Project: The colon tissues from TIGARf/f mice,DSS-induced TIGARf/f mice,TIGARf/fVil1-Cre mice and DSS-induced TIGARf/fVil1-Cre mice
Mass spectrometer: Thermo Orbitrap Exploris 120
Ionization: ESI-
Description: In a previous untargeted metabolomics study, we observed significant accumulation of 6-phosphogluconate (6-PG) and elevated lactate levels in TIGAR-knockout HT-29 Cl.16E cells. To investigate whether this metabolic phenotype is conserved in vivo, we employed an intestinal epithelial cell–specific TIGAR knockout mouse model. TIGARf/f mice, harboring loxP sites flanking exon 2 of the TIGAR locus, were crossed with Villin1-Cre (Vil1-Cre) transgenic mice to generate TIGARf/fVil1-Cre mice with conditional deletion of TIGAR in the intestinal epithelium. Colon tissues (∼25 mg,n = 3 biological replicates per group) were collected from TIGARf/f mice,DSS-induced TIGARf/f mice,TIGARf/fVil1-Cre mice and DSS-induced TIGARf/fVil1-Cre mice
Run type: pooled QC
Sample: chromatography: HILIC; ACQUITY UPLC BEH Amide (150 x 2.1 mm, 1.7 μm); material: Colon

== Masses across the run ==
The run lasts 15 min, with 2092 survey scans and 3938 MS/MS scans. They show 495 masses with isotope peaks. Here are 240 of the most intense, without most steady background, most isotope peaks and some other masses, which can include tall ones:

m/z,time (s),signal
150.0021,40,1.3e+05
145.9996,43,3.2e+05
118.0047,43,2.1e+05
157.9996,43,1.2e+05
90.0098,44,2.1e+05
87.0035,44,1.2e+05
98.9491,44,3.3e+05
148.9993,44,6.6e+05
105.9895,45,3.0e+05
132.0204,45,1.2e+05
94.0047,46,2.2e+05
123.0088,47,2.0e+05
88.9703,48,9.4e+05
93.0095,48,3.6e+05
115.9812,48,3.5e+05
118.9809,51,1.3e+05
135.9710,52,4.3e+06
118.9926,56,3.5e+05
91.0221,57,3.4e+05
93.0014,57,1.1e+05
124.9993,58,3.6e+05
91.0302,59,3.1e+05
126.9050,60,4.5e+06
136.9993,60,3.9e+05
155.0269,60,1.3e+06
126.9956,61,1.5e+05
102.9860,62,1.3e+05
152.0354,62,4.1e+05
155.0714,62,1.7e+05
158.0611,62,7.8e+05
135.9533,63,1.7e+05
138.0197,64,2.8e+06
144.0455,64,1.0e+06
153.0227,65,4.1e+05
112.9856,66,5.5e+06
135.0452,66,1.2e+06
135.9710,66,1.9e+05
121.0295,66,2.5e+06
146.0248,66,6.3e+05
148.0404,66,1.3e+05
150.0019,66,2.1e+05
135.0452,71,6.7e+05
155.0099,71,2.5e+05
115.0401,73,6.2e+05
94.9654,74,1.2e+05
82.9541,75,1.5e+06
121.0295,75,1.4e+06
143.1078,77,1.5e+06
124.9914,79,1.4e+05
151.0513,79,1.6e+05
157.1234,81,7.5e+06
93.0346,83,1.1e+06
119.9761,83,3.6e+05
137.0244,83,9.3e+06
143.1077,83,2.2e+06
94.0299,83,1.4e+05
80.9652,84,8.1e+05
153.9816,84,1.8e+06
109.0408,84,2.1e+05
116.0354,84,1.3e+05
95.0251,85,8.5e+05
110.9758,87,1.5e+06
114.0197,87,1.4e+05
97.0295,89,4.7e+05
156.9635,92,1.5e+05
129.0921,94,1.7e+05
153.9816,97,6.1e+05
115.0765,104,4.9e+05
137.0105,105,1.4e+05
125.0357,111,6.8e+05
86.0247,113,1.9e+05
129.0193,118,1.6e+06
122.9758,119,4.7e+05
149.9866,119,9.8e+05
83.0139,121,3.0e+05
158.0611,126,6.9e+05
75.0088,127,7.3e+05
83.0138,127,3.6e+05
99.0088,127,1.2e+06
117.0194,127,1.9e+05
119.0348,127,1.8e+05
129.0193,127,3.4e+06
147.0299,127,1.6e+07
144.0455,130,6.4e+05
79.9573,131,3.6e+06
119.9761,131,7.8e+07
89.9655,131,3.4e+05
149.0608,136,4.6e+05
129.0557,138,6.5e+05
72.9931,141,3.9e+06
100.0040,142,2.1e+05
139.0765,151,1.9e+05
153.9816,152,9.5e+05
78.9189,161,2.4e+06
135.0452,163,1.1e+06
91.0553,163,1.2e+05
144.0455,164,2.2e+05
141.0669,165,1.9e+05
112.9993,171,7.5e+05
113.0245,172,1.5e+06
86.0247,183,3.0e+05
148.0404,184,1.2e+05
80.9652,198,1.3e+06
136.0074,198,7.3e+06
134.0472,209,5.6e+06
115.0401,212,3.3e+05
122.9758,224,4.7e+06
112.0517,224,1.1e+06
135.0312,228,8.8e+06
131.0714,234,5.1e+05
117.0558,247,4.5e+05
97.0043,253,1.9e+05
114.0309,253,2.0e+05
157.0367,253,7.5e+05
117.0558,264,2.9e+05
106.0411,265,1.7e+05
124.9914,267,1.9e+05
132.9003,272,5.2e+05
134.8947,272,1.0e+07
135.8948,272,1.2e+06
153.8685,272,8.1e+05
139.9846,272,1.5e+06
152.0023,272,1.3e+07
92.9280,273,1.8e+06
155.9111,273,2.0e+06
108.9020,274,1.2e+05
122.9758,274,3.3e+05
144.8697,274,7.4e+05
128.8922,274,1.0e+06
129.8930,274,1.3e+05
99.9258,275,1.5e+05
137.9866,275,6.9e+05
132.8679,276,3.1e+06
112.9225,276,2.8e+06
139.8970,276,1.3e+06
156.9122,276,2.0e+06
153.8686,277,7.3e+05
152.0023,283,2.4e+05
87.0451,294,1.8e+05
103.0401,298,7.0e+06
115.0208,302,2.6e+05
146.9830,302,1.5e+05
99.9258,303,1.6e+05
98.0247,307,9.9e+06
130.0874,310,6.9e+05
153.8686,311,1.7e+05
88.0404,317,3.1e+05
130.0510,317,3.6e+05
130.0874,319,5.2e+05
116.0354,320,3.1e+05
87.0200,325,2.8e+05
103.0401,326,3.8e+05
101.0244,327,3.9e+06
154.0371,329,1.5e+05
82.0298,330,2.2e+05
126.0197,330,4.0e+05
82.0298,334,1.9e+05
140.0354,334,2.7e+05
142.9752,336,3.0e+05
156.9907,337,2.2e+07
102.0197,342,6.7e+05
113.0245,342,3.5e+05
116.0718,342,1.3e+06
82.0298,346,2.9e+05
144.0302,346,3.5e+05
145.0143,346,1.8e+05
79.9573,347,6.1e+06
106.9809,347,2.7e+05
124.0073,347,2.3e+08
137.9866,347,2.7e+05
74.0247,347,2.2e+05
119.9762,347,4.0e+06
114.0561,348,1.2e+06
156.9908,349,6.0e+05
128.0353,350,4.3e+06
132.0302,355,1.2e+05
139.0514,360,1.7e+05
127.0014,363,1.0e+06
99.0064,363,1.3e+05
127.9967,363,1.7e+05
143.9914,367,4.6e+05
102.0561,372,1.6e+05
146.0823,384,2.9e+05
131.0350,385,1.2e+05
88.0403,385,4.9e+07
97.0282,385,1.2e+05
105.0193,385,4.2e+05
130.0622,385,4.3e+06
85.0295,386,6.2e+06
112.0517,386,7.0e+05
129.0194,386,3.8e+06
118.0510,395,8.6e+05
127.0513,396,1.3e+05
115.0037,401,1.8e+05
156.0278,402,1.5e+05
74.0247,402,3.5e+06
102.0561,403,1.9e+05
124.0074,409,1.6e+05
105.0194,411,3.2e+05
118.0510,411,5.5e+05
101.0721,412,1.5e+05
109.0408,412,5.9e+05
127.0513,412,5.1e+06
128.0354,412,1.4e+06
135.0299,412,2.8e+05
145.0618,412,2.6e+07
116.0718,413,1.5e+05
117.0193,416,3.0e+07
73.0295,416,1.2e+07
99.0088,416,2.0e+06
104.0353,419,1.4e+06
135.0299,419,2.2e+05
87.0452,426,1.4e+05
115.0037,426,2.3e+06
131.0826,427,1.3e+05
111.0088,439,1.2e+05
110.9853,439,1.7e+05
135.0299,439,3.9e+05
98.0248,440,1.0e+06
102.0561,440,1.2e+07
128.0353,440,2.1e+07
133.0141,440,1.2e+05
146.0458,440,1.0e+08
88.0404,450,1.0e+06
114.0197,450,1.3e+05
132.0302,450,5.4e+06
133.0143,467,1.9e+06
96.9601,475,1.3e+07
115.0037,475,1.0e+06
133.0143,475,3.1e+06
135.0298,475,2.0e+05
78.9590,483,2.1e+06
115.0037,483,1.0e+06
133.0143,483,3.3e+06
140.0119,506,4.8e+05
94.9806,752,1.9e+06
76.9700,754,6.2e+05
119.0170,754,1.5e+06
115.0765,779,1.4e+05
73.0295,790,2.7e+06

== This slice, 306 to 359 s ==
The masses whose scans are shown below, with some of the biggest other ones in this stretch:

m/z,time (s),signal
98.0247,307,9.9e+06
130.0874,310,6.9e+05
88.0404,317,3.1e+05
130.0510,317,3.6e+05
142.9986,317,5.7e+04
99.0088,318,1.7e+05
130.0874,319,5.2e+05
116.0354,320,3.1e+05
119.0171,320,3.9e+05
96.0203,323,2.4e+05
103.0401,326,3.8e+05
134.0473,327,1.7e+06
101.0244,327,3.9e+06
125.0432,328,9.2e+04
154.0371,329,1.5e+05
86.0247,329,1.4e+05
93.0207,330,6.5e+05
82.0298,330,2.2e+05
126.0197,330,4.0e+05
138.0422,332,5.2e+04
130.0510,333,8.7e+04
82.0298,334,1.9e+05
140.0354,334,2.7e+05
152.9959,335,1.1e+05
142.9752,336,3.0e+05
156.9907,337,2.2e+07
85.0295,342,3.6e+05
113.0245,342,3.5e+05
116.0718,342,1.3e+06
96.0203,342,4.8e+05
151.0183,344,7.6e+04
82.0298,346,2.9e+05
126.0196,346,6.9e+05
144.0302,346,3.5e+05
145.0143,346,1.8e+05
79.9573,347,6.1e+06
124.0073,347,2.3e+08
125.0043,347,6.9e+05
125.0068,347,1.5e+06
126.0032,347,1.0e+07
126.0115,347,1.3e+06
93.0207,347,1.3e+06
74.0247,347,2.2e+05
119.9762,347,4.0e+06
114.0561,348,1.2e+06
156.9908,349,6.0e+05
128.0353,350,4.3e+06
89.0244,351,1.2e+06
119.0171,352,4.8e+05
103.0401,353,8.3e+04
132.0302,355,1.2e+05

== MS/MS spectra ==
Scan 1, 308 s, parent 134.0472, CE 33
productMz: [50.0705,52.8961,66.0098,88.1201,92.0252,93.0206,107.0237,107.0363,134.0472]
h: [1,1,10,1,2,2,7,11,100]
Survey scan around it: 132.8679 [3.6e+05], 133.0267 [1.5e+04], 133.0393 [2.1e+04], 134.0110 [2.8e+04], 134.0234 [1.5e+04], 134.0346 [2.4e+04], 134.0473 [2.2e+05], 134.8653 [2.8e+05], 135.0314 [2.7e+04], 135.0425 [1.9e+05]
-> C5H4N5-; most likely C5H5N5 as [M-H]-. No structure assigned. (p = 0.98).
Assigned peaks:
- m/z 92.0252 C4H2N3- (CH2N2 lost)
- m/z 107.0363 C4H3N4- (HCN lost)
- m/z 134.0472 precursor
Chance of each structure for C5H5N5 [M-H]-:
- Adenine, Nc1nc[nH]c2ncnc1-2 37%
- not listed 63%

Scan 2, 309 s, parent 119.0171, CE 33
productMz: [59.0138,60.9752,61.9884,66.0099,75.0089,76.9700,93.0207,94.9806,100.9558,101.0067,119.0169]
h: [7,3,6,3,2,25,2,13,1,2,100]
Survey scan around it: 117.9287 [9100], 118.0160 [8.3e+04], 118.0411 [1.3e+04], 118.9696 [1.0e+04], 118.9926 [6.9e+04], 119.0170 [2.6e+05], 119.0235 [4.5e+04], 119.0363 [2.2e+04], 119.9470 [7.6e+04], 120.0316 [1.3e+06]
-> Reads as inorganic or metal-containing ion. A better scan would help confirm this. (p = 0.78)

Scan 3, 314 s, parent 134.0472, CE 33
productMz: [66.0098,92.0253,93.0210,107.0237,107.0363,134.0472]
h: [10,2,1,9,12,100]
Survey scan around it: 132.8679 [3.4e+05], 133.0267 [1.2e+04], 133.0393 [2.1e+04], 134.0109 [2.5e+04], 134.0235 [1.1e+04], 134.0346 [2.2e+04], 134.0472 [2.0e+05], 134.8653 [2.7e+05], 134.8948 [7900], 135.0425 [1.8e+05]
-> C5H4N5-; most likely C5H5N5 as [M-H]-. No structure assigned. (p = 0.99).
Assigned peaks:
- m/z 92.0253 C4H2N3- (CH2N2 lost)
- m/z 107.0363 C4H3N4- (HCN lost)
- m/z 134.0472 precursor
Chance of each structure for C5H5N5 [M-H]-:
- Adenine, Nc1nc[nH]c2ncnc1-2 38%
- not listed 62%

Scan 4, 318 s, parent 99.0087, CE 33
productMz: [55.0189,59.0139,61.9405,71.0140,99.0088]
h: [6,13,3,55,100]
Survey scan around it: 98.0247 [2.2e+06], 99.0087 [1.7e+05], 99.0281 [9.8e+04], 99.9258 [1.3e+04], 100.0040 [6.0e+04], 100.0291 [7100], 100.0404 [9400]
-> C4H3O3-; most likely C4H4O3 as [M-H]-. No structure assigned. (p = 0.83).
Assigned peaks:
- m/z 55.0189 C3H3O- (CO2 lost)
- m/z 71.0140 C3H3O2- (CO lost)
- m/z 99.0088 precursor

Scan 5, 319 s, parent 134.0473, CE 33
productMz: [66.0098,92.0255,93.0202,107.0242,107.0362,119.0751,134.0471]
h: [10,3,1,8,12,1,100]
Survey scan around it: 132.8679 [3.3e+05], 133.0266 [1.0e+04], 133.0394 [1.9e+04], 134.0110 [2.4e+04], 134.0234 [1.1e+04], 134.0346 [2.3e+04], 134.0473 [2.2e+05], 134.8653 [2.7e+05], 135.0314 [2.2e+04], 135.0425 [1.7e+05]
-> The ion is C5H4N5-. (p = 1.00).
Assigned peaks:
- m/z 92.0255 C4H2N3- (CH2N2 lost)
- m/z 107.0362 C4H3N4- (HCN lost)
- m/z 134.0471 precursor

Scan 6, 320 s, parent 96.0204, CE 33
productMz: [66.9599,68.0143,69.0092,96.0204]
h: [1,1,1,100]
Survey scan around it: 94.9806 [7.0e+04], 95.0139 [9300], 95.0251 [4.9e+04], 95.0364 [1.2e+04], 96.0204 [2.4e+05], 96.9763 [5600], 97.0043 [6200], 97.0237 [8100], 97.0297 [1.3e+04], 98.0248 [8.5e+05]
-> C3H2N3O-; most likely C3H3N3O as [M-H]-. No structure assigned.

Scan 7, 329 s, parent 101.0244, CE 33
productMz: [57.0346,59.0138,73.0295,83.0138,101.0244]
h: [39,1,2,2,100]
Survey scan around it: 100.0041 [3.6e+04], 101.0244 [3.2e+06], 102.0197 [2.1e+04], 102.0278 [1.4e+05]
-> The ion is C4H5O3-. (p = 1.00).
Assigned peaks:
- m/z 57.0346 C3H5O- (CO2 lost)
- m/z 73.0295 C3H5O2- (CO lost)
- m/z 83.0138 C4H3O2- (H2O lost)
- m/z 101.0244 precursor

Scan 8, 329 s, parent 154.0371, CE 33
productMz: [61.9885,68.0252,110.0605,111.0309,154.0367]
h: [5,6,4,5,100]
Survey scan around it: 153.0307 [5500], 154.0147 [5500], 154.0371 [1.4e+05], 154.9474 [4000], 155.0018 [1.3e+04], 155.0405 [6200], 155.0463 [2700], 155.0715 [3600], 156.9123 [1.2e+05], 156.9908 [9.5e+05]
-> Ion formula probably C4H4N5O2-. (p = 0.89)

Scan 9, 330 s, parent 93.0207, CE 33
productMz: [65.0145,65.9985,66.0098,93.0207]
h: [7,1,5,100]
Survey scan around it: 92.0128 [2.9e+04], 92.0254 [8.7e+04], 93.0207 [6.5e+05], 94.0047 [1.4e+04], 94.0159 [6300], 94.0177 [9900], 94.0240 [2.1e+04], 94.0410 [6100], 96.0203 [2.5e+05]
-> C3HN4-; most likely C3H2N4 as [M-H]-. No structure assigned.

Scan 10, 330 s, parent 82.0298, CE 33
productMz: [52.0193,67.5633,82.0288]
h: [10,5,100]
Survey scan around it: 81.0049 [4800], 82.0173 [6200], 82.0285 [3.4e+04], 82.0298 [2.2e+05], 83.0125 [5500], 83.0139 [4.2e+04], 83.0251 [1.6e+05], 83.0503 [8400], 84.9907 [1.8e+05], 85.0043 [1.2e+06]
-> The ion is C4H4NO-. Another ion of the same compound would help confirm this. (p = 0.92).
Assigned peaks:
- m/z 52.0193 C3H2N- (CH2O lost)

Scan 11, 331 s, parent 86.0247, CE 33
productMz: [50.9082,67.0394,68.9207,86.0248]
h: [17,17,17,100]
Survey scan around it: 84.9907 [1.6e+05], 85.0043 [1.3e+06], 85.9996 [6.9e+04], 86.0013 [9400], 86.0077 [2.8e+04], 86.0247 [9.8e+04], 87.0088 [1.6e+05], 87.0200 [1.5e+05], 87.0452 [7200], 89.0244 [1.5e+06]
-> Ion formula probably C3H4NO2-. Another ion of the same compound would help confirm this. The spectrum may be mixed.

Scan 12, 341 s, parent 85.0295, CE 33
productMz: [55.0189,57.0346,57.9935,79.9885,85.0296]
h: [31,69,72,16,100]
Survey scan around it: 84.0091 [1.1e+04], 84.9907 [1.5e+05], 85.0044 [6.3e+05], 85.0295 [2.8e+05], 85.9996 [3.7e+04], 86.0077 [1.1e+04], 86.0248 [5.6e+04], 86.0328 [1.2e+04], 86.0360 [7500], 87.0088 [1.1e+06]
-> C4H5O2-; most likely C4H6O2 as [M-H]-. No structure assigned. (p = 0.94) The spectrum may be mixed.
Assigned peaks:
- m/z 55.0189 C3H3O- (CH2O lost)
- m/z 57.0346 C3H5O- (CO lost)
- m/z 85.0296 precursor
Chance of each structure for C4H6O2 [M-H]-:
- Methacrylic acid, C=C(C)C(=O)O 31%
- Crotonic acid, CC=CC(=O)O 14%
- not listed 55%

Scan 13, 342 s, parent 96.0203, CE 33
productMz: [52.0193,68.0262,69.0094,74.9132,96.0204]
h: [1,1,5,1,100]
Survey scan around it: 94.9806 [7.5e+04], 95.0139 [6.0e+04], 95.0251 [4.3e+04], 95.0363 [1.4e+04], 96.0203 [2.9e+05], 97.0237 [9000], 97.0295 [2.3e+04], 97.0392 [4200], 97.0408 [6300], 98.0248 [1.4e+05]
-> C3H2N3O-; most likely C3H3N3O as [M-H]-. No structure assigned. (p = 0.93).
Assigned peaks:
- m/z 69.0094 C2HN2O- (HCN lost)
- m/z 96.0204 precursor

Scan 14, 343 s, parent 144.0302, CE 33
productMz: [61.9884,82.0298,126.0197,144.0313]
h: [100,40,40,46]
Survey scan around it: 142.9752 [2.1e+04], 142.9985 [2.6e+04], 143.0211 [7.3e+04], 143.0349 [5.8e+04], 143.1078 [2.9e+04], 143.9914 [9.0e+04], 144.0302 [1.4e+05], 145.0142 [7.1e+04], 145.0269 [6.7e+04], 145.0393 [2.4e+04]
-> The ion is C5H6NO4-. (p = 1.00).
Assigned peaks:
- m/z 82.0298 C4H4NO- (CH2O3 lost)
- m/z 126.0197 C5H4NO3- (H2O lost)
- m/z 144.0313 precursor

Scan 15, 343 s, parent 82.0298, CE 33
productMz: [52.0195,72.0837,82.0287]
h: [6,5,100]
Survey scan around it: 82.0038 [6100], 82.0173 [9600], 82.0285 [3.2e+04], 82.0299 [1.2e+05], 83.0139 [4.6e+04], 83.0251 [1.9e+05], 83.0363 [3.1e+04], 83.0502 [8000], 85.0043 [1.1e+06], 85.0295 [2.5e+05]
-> The ion is C4H4NO-. May be an in-source fragment. (p = 0.94).
Assigned peaks:
- m/z 52.0195 C3H2N- (CH2O lost)

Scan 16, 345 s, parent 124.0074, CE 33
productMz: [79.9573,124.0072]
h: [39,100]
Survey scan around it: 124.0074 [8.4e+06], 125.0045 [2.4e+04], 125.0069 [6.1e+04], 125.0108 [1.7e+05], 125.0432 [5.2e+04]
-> [M-H]- of C2H7NO3S: Taurine, NCCS(=O)(=O)O. (p = 0.97). Likely class: Organic sulfonic acids and derivatives.
Chance of each structure for C2H7NO3S [M-H]-:
- Taurine, NCCS(=O)(=O)O 97%
- not listed 3%

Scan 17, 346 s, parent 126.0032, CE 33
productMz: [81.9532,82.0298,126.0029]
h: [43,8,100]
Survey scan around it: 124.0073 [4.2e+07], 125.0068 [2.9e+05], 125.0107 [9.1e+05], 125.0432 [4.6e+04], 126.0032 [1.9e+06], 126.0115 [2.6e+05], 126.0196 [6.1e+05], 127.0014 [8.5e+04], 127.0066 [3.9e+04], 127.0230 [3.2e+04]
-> Reads as inorganic or metal-containing ion. (p = 0.80)

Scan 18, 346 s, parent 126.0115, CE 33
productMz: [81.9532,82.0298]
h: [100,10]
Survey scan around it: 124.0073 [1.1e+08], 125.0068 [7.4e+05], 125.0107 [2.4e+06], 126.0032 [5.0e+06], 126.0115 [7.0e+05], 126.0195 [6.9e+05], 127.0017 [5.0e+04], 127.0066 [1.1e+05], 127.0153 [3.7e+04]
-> Reads as inorganic or metal-containing ion. (p = 0.80) The spectrum may be mixed.

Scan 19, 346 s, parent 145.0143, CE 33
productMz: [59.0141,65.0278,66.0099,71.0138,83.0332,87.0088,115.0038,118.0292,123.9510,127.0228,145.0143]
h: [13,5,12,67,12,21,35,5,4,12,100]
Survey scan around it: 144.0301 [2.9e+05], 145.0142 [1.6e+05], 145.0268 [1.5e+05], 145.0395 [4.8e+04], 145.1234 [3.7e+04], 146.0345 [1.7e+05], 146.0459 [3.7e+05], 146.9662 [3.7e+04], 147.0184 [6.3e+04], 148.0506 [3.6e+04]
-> The ion is C5H5O5-. (p = 1.00).
Assigned peaks:
- m/z 59.0141 C2H3O2- (C3H2O3 lost)
- m/z 71.0138 C3H3O2- (C2H2O3 lost)
- m/z 87.0088 C3H3O3- (C2H2O2 lost)
- m/z 115.0038 C4H3O4- (CH2O lost)
- m/z 145.0143 precursor

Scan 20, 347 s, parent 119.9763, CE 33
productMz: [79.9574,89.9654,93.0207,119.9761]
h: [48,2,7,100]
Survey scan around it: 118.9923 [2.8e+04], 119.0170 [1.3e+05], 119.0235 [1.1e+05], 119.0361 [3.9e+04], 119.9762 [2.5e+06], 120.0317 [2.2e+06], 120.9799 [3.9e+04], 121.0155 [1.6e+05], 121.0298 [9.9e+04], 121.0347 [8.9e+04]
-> C2H2NO3S-; most likely C2H3NO3S as [M-H]-. No structure assigned. (p = 0.99).
Chance of each structure for C2H3NO3S [M-H]-:
- cyanomethanesulfonic acid, N#CCS(=O)(=O)O 45%
- 1H-azirine-2-sulfonic acid, O=S(=O)(O)C1=CN1 3%
- not listed 52%

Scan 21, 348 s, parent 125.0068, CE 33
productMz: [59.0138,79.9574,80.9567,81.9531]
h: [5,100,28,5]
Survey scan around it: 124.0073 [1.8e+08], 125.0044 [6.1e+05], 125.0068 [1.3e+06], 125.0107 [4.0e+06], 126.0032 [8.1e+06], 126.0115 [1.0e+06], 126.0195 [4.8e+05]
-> Reads as inorganic or metal-containing ion. (p = 0.80) The spectrum may be mixed.

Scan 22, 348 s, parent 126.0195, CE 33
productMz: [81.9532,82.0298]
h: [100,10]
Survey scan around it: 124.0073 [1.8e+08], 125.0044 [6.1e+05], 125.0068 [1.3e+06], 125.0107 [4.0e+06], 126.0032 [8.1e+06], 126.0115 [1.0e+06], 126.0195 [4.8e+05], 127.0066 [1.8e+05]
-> Reads as inorganic or metal-containing ion. (p = 0.65) The spectrum may be mixed.

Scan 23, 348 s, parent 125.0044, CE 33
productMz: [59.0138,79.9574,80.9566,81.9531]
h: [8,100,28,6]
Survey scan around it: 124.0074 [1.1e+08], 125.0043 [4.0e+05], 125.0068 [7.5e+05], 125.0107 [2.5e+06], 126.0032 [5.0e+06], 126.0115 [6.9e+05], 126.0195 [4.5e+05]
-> Reads as inorganic or metal-containing ion. (p = 0.80) The spectrum may be mixed.

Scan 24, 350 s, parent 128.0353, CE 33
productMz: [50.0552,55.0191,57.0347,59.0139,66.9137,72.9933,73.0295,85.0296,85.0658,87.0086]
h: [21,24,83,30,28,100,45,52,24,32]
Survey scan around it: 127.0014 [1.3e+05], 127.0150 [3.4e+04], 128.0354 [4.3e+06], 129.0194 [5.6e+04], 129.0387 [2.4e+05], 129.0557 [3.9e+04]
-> Ion formula probably C5H6NO3-. (p = 0.71).
Assigned peaks:
- m/z 55.0191 C3H3O- (C2H3NO2 lost)
- m/z 57.0347 C3H5O- (C2HNO2 lost)
- m/z 59.0139 C2H3O2- (C3H3NO lost)
- m/z 72.9933 C2HO3- (C3H5N lost)
- m/z 73.0295 C3H5O2- (C2HNO lost)
- m/z 85.0296 C4H5O2- (HNCO lost)
- m/z 87.0086 C3H3O3- (C2H3N lost)

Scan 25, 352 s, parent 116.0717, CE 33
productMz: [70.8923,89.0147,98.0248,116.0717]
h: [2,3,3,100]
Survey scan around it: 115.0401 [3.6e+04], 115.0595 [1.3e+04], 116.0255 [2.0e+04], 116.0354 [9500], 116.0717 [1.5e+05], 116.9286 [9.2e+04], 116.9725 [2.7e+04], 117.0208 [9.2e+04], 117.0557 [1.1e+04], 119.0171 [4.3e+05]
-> Ion formula probably C5H10NO2-.

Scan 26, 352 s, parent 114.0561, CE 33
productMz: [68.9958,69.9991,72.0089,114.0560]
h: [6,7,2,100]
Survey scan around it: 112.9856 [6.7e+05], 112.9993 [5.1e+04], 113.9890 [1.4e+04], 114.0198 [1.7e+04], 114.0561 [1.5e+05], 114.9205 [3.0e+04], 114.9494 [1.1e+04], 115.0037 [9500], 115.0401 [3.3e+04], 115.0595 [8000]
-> The ion is C5H8NO2-.

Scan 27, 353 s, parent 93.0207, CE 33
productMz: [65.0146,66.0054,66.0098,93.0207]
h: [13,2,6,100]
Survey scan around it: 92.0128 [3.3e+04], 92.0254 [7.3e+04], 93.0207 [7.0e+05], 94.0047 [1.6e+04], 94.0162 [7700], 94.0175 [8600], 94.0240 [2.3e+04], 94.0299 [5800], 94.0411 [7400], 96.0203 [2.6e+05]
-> C3HN4-; most likely C3H2N4 as [M-H]-. No structure assigned.

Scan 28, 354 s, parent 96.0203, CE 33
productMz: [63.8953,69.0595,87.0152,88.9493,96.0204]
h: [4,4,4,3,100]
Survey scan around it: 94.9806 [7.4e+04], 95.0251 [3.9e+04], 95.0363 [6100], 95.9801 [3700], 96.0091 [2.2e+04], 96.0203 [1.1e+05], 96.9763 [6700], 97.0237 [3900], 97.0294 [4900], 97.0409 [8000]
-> The ion is C3H2N3O-. A better scan would help confirm this.

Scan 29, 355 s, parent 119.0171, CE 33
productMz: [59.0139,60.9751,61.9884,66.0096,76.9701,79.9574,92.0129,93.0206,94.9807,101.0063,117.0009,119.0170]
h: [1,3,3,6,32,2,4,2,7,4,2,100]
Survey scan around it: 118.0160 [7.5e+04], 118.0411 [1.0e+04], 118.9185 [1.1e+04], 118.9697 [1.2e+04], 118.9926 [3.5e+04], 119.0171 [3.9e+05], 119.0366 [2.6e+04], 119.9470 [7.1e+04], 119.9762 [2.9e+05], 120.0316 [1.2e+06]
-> Reads as inorganic or metal-containing ion. A better scan would help confirm this. (p = 0.78)

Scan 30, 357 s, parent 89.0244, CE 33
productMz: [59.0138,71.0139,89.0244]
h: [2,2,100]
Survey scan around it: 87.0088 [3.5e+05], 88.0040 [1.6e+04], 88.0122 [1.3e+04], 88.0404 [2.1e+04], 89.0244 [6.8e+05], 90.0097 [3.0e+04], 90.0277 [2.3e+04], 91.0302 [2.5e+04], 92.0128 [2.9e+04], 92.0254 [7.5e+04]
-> [M-H]- of C3H6O3; a weak lead is Glyceraldehyde, O=CC(O)CO or something close to it. (p = 0.53).
Assigned peaks:
- m/z 59.0138 C2H3O2- (CH2O lost)
- m/z 71.0139 C3H3O2- (H2O lost)
- m/z 89.0244 precursor

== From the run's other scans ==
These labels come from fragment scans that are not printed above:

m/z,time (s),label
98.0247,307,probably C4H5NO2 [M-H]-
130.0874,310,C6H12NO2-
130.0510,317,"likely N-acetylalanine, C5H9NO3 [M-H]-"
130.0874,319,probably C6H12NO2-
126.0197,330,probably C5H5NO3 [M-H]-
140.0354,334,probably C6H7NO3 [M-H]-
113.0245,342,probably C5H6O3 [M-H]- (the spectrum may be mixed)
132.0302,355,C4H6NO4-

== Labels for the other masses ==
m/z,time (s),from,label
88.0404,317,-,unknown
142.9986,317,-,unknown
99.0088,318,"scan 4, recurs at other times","probably C4H4O3 [M-H]- (perhaps background, or a peak's tail)"
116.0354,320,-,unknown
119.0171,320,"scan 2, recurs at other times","probably an inorganic or metal-containing ion (perhaps background, or a peak's tail)"
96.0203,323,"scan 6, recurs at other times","probably C3H3N3O [M-H]- (perhaps background, or a peak's tail)"
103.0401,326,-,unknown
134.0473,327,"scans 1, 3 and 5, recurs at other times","probably C5H5N5 [M-H]- (perhaps background, or a peak's tail)"
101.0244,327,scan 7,C4H5O3-
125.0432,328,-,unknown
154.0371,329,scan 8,tentatively C4H4N5O2-
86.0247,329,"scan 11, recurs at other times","tentatively C3H4NO2- (the spectrum may be mixed) (perhaps background, or a peak's tail)"
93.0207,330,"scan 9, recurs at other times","probably C3H2N4 [M-H]- (perhaps background, or a peak's tail)"
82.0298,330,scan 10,probably C4H4NO-
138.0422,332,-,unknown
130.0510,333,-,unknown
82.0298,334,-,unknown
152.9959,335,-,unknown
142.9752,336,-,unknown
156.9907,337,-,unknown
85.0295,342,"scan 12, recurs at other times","probably C4H6O2 [M-H]- (the spectrum may be mixed) (perhaps background, or a peak's tail)"
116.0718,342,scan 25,tentatively C5H10NO2-
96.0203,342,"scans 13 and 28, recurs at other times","probably C3H3N3O [M-H]- (perhaps background, or a peak's tail)"
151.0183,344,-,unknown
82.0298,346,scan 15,probably C4H4NO-
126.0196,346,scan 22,probably an inorganic or metal-containing ion
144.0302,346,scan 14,C5H6NO4-
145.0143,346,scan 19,C5H5O5-
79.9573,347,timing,probably an in-source fragment of the molecule that gives 124.0073 (Taurine)
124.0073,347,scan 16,"Taurine, C2H7NO3S [M-H]-"
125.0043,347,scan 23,probably an inorganic or metal-containing ion
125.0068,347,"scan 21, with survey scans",probably an isotope peak of 124.0073
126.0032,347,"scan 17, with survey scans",probably an isotope peak of 124.0073
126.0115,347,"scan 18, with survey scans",probably an isotope peak of 124.0073
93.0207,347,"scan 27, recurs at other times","probably C3H2N4 [M-H]- (perhaps background, or a peak's tail)"
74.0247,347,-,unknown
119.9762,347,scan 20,probably C2H3NO3S [M-H]-
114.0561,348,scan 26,probably C5H8NO2-
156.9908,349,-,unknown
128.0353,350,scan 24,tentatively C5H6NO3-
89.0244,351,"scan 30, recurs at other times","tentatively Glyceraldehyde or an isomer, C3H6O3 [M-H]- (perhaps background, or a peak's tail)"
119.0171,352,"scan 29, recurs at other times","probably an inorganic or metal-containing ion (perhaps background, or a peak's tail)"
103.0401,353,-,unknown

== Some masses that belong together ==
- At 347 s, 2 masses probably come from one molecule, Taurine (C2H7NO3S): 124.0073 [M-H]- and 79.9573 fragment.